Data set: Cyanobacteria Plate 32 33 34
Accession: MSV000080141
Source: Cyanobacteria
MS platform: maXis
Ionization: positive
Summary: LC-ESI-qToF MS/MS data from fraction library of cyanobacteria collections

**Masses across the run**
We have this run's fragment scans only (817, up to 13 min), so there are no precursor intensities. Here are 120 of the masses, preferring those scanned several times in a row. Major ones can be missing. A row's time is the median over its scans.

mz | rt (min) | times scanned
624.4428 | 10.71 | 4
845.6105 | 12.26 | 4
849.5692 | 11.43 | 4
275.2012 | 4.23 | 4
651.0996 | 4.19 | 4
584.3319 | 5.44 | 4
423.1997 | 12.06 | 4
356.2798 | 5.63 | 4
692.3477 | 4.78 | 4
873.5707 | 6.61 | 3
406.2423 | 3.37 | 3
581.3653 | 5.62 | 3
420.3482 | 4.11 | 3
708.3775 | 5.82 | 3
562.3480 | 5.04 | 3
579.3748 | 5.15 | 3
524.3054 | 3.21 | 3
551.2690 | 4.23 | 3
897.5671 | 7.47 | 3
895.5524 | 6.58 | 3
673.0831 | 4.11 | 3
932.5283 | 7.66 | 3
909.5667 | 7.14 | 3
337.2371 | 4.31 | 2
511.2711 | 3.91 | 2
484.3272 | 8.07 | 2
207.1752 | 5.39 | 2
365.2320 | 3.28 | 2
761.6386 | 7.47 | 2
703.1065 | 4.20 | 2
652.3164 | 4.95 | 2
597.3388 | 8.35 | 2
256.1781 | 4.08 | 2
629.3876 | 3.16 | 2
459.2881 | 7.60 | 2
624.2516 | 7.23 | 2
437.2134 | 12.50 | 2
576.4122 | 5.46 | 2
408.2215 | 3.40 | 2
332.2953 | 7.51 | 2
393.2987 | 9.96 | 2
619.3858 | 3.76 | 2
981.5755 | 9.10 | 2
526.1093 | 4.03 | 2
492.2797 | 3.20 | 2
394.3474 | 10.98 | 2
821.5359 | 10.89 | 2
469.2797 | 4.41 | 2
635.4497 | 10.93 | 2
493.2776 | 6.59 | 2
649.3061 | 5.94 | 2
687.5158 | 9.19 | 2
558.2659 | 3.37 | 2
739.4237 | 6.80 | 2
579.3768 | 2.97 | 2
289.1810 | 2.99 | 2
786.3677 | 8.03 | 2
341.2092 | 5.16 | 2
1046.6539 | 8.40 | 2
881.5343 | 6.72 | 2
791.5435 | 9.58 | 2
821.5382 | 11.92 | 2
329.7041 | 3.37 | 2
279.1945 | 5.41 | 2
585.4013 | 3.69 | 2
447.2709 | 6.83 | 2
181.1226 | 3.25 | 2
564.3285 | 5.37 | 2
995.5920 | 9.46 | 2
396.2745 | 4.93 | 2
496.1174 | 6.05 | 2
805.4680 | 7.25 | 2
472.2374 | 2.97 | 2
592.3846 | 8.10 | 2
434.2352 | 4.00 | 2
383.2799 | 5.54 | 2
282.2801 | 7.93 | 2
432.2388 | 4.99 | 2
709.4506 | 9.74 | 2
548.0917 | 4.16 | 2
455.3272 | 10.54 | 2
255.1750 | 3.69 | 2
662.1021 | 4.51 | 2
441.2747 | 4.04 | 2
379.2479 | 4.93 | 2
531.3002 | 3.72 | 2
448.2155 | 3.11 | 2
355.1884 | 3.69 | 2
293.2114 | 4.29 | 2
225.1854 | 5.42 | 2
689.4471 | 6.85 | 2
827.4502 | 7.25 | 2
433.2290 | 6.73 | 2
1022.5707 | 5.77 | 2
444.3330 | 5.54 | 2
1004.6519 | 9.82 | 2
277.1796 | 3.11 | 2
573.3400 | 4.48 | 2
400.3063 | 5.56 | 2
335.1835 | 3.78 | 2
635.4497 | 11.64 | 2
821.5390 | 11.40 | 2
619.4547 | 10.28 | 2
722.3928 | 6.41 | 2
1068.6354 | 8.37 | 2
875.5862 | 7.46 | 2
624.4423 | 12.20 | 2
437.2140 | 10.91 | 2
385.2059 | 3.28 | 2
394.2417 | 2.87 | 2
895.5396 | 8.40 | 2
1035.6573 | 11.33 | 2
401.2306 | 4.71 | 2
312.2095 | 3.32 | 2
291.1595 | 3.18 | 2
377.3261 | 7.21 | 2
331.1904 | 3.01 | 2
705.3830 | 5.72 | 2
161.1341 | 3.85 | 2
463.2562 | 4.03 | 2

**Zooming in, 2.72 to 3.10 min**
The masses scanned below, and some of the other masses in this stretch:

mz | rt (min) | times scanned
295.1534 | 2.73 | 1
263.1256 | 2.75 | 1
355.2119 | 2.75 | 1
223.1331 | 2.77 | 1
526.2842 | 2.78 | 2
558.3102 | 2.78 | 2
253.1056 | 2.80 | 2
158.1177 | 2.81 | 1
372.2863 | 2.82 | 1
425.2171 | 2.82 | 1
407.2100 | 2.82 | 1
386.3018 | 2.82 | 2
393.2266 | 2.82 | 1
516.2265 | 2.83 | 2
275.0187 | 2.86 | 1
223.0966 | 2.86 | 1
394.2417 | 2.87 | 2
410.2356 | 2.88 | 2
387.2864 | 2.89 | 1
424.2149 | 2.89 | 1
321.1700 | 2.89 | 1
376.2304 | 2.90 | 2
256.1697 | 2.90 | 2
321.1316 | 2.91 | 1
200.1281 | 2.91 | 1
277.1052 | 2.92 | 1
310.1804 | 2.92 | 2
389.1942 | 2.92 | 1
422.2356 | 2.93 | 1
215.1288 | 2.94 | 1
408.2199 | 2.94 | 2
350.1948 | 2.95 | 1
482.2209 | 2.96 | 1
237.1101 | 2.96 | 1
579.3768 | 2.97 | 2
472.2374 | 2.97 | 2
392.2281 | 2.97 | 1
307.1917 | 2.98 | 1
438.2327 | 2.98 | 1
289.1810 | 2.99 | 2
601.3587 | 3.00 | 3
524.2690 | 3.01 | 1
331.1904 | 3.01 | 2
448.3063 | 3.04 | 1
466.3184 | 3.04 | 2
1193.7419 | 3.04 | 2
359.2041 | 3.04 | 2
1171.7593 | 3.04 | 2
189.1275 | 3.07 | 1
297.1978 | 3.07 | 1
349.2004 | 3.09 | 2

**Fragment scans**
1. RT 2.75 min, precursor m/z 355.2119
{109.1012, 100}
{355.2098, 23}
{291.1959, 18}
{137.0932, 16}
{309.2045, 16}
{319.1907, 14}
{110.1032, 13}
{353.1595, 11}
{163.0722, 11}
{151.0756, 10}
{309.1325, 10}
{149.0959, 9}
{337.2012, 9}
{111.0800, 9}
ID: Tentative composition C19H31O6+.
Fragment ions:
109.1012 C8H13+
111.0800 C7H11O+
149.0959 C10H13O+
151.0756 C9H11O2+
291.1959 C18H27O3+
309.2045 C18H29O4+
319.1907 C19H27O4+
337.2012 C19H29O5+
355.2098 precursor

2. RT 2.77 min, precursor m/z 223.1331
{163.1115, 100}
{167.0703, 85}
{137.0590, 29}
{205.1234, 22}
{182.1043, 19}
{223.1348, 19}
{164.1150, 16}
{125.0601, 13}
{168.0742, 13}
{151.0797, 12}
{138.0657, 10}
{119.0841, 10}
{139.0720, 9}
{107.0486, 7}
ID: Composition C13H19O3+; not identified further.
Fragment ions:
107.0486 C7H7O+
125.0601 C7H9O2+
137.0590 C8H9O2+
163.1115 C11H15O+
167.0703 C9H11O3+
205.1234 C13H17O2+
223.1348 precursor

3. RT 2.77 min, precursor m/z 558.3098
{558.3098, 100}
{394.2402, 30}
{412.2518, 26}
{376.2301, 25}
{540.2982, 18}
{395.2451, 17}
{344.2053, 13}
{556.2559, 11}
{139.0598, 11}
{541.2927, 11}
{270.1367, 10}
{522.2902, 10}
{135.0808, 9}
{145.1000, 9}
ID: Candidate ion formulas, none certain: C28H48NO8S+ 0.44. Precursor loses H2O to 540.2982, 2 H2O to 522.2902, C6H10O4 to 412.2518. Small ions: 135.0808 C9H11O+.

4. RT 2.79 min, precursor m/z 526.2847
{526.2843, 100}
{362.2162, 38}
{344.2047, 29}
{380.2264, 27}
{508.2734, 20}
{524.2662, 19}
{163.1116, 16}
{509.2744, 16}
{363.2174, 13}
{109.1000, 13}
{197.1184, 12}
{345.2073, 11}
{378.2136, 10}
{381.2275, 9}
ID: Precursor loses H2O to 508.2734, C6H10O4 to 380.2264.

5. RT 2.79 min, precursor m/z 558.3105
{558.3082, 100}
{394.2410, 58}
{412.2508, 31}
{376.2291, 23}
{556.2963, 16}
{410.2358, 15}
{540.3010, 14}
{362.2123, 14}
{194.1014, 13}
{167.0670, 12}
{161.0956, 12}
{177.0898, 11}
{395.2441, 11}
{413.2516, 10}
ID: Precursor loses H2O to 540.3010, C6H10O4 to 412.2508.

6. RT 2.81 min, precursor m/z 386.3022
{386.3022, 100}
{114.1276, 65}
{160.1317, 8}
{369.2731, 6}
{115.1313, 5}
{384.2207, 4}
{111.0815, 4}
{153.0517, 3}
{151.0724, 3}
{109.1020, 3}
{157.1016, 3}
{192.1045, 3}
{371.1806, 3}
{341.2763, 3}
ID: Tentative composition C20H40N3O4+.
Fragment ions:
109.1020 C8H13+
111.0815 C7H11O+
114.1276 C7H16N+
157.1016 C12H13+
369.2731 C20H37N2O4+
386.3022 precursor

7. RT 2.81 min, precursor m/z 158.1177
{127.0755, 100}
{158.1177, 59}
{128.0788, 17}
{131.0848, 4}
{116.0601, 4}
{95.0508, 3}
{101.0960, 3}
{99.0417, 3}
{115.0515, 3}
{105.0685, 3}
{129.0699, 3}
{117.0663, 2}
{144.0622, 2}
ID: Composition C8H16NO2+; not identified further.
Fragment ions:
127.0755 C7H11O2+
158.1177 precursor

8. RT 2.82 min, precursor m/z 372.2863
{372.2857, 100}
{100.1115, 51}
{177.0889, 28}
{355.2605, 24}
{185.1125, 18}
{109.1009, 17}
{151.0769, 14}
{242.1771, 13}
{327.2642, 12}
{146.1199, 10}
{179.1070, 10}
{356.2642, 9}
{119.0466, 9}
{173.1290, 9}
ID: Candidate ion formulas, none certain: C19H38N3O4+ 0.86. Top candidate: [M+H]+ of C19H37N3O4. Assuming C19H38N3O4+: fragments: 355.2605 C19H35N2O4+, 327.2642 C18H35N2O3+, 179.1070 C11H15O2+, 173.1290 C8H17N2O2+, 109.1009 C8H13+, 100.1115 C6H14N+. Precursor loses NH3 to 355.2605, CH3NO to 327.2642.

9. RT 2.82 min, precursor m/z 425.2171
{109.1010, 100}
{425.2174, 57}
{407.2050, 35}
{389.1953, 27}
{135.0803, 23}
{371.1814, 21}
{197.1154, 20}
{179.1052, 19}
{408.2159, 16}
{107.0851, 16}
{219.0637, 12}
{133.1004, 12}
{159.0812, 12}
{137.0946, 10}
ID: Likely formula C22H32O8 ([M+H]+, ion C22H33O8+).
Fragment ions:
107.0851 C8H11+
109.1010 C8H13+
133.1004 C10H13+
135.0803 C9H11O+
159.0812 C11H11O+
219.0637 C12H11O4+
389.1953 C22H29O6+
407.2050 C22H31O7+
408.2159 C22H32O7+•
425.2174 precursor

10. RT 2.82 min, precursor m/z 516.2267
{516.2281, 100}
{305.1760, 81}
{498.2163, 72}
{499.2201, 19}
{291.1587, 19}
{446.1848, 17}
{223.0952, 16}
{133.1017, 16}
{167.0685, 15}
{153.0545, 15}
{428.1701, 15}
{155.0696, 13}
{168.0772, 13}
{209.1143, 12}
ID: Precursor loses H2O to 498.2163. Small ions: 133.1017 C10H13+.

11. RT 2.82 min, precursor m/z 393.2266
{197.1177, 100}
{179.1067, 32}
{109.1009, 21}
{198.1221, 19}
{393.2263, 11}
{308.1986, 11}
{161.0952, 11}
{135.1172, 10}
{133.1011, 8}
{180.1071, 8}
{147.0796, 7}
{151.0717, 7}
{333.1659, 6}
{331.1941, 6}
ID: Tentative composition C22H33O6+.
Fragment ions:
109.1009 C8H13+
133.1011 C10H13+
135.1172 C10H15+
147.0796 C10H11O+
161.0952 C11H13O+
179.1067 C11H15O2+
197.1177 C11H17O3+
308.1986 C18H28O4+•
393.2263 precursor

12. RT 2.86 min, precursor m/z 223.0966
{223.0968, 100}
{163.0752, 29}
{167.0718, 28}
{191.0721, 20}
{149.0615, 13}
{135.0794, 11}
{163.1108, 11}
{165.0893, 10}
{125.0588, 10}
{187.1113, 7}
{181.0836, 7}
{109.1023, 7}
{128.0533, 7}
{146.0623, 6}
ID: Composition C12H15O4+; not identified further. This scan alone may not settle the call.

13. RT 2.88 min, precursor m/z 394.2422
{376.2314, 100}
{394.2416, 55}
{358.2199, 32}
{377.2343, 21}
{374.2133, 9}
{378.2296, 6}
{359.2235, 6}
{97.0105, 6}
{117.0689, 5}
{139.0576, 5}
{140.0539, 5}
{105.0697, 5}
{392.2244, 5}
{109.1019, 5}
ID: Tentative composition C22H36NO3S+. This scan alone may not settle the call.
Fragment ions:
97.0105 C5H5S+
105.0697 C8H9+
109.1019 C8H13+
117.0689 C9H9+
139.0576 C8H11S+
358.2199 C22H32NOS+
376.2314 C22H34NO2S+
394.2416 precursor

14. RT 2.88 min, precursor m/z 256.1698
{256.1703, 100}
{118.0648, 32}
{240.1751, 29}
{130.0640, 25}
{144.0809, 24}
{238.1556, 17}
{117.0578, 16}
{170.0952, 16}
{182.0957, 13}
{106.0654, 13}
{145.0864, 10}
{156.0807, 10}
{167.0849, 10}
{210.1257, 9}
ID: Tentative composition C17H22NO+.

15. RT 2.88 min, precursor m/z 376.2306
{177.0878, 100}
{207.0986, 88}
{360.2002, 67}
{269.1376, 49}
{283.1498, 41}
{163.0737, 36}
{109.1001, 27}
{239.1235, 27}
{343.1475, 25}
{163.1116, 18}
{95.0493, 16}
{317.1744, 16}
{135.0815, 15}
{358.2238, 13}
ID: Tentative composition C22H34NO2S+. This ion alone may not settle the call. Some main peaks are unassigned, so the spectrum may be mixed.

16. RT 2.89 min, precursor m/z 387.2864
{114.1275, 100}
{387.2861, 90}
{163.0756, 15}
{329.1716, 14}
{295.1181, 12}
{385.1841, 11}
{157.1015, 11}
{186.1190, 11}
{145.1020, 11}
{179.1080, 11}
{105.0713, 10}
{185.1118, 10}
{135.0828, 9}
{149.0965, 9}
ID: Small ions: 157.1015 C12H13+, 149.0965 C10H13O+, 145.1020 C11H13+, 114.1275 C7H16N+.

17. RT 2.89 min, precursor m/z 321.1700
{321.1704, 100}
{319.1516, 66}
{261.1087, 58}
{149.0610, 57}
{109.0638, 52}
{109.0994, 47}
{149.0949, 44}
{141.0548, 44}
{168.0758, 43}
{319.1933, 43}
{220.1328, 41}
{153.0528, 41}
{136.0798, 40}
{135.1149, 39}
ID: Tentative composition C18H25O5+. This scan alone may not settle the call.

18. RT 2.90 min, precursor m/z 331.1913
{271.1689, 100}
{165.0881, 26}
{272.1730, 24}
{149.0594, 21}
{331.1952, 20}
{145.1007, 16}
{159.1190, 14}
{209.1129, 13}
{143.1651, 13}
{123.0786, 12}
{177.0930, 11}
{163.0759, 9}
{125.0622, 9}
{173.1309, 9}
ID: Likely formula C20H26O4 ([M+H]+, ion C20H27O4+).
Fragment ions:
145.1007 C11H13+
149.0594 C9H9O2+
163.0759 C10H11O2+
271.1689 C18H23O2+

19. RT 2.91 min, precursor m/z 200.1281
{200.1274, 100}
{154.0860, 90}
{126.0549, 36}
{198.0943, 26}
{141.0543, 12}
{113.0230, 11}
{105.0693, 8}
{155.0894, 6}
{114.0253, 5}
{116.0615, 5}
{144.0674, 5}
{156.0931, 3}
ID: Likely formula C10H17NO3 ([M+H]+, ion C10H18NO3+).
Fragment ions:
105.0693 C8H9+
113.0230 C5H5O3+
126.0549 C6H8NO2+
141.0543 C7H9O3+
154.0860 C8H12NO2+
200.1274 precursor

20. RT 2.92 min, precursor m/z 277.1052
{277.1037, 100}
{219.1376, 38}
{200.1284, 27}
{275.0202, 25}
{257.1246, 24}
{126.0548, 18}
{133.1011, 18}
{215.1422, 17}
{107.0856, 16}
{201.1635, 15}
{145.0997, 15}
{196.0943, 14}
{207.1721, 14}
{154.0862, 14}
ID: Small ions: 133.1011 C10H13+, 107.0856 C8H11+.

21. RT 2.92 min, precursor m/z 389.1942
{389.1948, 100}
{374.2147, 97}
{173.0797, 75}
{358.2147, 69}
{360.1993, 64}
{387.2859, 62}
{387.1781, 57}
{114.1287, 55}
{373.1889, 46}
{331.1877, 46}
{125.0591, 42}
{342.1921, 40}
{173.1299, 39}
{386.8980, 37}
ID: Tentative composition C20H30NaO6+.

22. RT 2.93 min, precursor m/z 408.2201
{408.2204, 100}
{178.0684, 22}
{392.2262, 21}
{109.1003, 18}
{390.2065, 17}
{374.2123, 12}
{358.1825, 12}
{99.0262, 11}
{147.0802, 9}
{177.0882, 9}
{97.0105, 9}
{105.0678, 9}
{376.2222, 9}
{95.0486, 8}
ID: No annotation.

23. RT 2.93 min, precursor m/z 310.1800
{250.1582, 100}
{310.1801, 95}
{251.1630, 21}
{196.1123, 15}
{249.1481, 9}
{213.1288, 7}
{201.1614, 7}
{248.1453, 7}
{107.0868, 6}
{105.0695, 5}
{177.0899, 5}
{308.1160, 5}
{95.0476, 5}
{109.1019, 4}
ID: Tentative composition C20H24NO2+.
Fragment ions:
105.0695 C8H9+
109.1019 C8H13+
177.0899 C11H13O2+
196.1123 C14H14N+
250.1582 C18H20N+
310.1801 precursor

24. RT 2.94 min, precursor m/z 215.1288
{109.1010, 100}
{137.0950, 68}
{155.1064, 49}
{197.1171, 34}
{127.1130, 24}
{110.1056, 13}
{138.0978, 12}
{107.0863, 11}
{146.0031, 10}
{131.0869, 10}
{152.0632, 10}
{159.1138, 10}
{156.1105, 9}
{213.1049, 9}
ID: Likely formula C11H18O4 ([M+H]+, ion C11H19O4+).
Fragment ions:
107.0863 C8H11+
109.1010 C8H13+
137.0950 C9H13O+
155.1064 C9H15O2+
197.1171 C11H17O3+

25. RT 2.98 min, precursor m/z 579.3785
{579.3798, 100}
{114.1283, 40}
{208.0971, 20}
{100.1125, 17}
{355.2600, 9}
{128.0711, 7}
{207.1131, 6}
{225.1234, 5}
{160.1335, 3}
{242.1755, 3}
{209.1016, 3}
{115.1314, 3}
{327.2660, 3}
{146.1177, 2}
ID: Small ions: 160.1335 C8H18NO2+, 128.0711 C6H10NO2+, 114.1283 C7H16N+, 100.1125 C6H14N+.

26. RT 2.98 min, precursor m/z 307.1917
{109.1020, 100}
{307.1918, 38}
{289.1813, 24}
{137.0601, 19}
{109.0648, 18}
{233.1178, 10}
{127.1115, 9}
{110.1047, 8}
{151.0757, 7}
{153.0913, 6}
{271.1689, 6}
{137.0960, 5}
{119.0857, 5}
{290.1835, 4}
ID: Composition C18H27O4+; not identified further.
Fragment ions:
109.0648 C7H9O+
109.1020 C8H13+
119.0857 C9H11+
127.1115 C8H15O+
137.0601 C8H9O2+
137.0960 C9H13O+
151.0757 C9H11O2+
153.0913 C9H13O2+
233.1178 C14H17O3+
271.1689 C18H23O2+
289.1813 C18H25O3+
307.1918 precursor

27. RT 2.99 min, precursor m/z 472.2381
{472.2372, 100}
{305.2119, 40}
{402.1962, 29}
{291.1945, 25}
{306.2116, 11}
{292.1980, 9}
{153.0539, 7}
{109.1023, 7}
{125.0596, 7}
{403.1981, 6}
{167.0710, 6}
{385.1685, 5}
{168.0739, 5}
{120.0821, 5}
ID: Not annotated.

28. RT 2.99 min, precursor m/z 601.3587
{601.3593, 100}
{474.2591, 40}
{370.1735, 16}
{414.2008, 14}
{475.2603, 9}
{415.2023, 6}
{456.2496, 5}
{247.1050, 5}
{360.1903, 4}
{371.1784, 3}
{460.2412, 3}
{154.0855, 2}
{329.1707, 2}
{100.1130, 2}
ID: Likely formula C30H50N4O7 ([M+Na]+, ion C30H50N4NaO7+).
Fragment ions:
100.1130 C6H14N+
154.0855 C8H12NO2+
370.1735 C18H25N3NaO4+
414.2008 C20H29N3NaO5+

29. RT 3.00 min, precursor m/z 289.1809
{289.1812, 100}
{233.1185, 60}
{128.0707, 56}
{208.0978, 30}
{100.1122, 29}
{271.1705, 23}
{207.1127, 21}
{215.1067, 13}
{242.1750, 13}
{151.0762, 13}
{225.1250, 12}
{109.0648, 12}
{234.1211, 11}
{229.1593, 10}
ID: Tentative composition C18H25O3+.

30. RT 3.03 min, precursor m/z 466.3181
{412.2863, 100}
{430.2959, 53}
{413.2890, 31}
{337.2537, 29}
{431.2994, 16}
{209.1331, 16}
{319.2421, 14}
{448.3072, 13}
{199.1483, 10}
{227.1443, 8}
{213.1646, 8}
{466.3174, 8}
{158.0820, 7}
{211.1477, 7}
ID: Neutral formula C26H43NO6 ([M+H]+); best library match glycocholic acid, SMILES CC(CCC(=O)NCC(=O)O)C1CCC2C3C(O)CC4CC(O)CCC4(C)C3CC(O)C12C. Belongs to Lipids and lipid-like molecules > Steroids and steroid derivatives.
Fragment ions:
158.0820 C7H12NO3+ (*C(C)CCC(=O)NCC(=O)O)
199.1483 C15H19+
209.1331 C16H17+
211.1477 C16H19+
213.1646 C16H21+
227.1443 C16H19O+
319.2421 C24H31+
337.2537 C24H33O+
412.2863 C26H38NO3+
430.2959 C26H40NO4+
448.3072 C26H42NO5+
466.3174 precursor

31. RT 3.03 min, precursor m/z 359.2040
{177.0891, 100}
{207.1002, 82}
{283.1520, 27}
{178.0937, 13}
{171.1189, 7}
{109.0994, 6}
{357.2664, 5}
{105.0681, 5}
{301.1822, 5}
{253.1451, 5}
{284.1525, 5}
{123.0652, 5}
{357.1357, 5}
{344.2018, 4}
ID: Composition C14H27N6O5+; not identified further. Class: Organonitrogen compounds.
Fragment ions:
123.0652 C4H11O4+
177.0891 C7H9N6+
283.1520 C11H19N6O3+

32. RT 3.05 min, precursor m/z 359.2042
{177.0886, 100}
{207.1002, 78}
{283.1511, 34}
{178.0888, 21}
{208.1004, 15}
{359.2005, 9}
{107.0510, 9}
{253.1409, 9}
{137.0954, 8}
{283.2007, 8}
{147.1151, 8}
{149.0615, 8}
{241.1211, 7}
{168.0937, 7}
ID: Composition C14H27N6O5+; not identified further. Class: Organonitrogen compounds.
Fragment ions:
137.0954 C9H13O+
177.0886 C7H9N6+
241.1211 C12H13N6+
253.1409 C10H17N6O2+
283.1511 C11H19N6O3+
359.2005 precursor

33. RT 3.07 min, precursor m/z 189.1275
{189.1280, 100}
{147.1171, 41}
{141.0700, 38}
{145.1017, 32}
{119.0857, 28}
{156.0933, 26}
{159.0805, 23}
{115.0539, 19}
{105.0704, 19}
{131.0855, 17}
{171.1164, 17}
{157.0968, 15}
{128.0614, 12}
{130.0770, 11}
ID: Composition C13H17O+; not identified further.
Fragment ions:
105.0704 C8H9+
115.0539 C9H7+
119.0857 C9H11+
128.0614 C10H8+•
130.0770 C10H10+•
131.0855 C10H11+
141.0700 C11H9+
145.1017 C11H13+
147.1171 C11H15+
156.0933 C12H12+•
159.0805 C11H11O+
171.1164 C13H15+
189.1280 precursor

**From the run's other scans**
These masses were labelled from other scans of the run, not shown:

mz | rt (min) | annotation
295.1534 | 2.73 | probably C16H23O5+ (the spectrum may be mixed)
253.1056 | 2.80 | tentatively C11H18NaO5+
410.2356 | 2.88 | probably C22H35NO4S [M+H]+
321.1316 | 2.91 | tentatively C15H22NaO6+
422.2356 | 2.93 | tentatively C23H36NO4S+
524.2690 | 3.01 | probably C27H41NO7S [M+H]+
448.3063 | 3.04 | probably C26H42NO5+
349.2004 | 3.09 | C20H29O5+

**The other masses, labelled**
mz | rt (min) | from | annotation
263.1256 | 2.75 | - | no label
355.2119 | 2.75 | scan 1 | tentatively C19H31O6+
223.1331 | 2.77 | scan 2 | C13H19O3+
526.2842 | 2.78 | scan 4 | no label
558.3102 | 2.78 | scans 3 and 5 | no label
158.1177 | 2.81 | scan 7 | C8H16NO2+
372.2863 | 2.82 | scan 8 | no label
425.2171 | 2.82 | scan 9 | probably C22H32O8 [M+H]+
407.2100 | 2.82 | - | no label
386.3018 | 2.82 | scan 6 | tentatively C20H40N3O4+
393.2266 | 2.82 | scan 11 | tentatively C22H33O6+
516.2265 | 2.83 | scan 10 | no label
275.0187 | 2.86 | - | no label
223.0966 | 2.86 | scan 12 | probably C12H15O4+
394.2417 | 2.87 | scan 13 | tentatively C22H36NO3S+
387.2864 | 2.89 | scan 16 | no label
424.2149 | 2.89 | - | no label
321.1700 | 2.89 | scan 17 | tentatively C18H25O5+
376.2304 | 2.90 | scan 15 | tentatively C22H34NO2S+ (the spectrum may be mixed)
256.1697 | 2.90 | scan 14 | tentatively C17H22NO+
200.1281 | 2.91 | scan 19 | probably C10H17NO3 [M+H]+
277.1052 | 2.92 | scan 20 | no label
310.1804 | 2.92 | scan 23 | tentatively C20H24NO2+
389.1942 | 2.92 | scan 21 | tentatively C20H30NaO6+
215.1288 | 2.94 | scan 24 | probably C11H18O4 [M+H]+
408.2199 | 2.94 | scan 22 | no label
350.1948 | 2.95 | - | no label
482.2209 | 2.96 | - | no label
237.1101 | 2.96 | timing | probably [M+Na]+ of the molecule that gives 215.1288 (C11H18O4)
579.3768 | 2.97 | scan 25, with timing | probably [M+H]+ of the molecule that gives 601.3587 (C30H50N4O7)
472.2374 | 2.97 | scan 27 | no label
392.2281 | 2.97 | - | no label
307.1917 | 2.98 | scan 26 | C18H27O4+
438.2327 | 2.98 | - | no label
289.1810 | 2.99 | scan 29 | tentatively C18H25O3+
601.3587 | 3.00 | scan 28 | probably C30H50N4O7 [M+Na]+
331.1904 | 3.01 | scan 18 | probably C20H26O4 [M+H]+
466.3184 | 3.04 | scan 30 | putatively glycocholic acid, C26H43NO6 [M+H]+
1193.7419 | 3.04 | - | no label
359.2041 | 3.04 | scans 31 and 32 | C14H27N6O5+
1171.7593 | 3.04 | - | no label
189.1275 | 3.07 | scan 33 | C13H17O+
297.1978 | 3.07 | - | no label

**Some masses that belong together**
- At 2.94 min, 2 masses probably come from one molecule, C11H18O4: 215.1288 [M+H]+ and 237.1101 [M+Na]+.
- At 3.00 min, 2 masses probably come from one molecule, C30H50N4O7: 601.3587 [M+Na]+ and 579.3768 [M+H]+.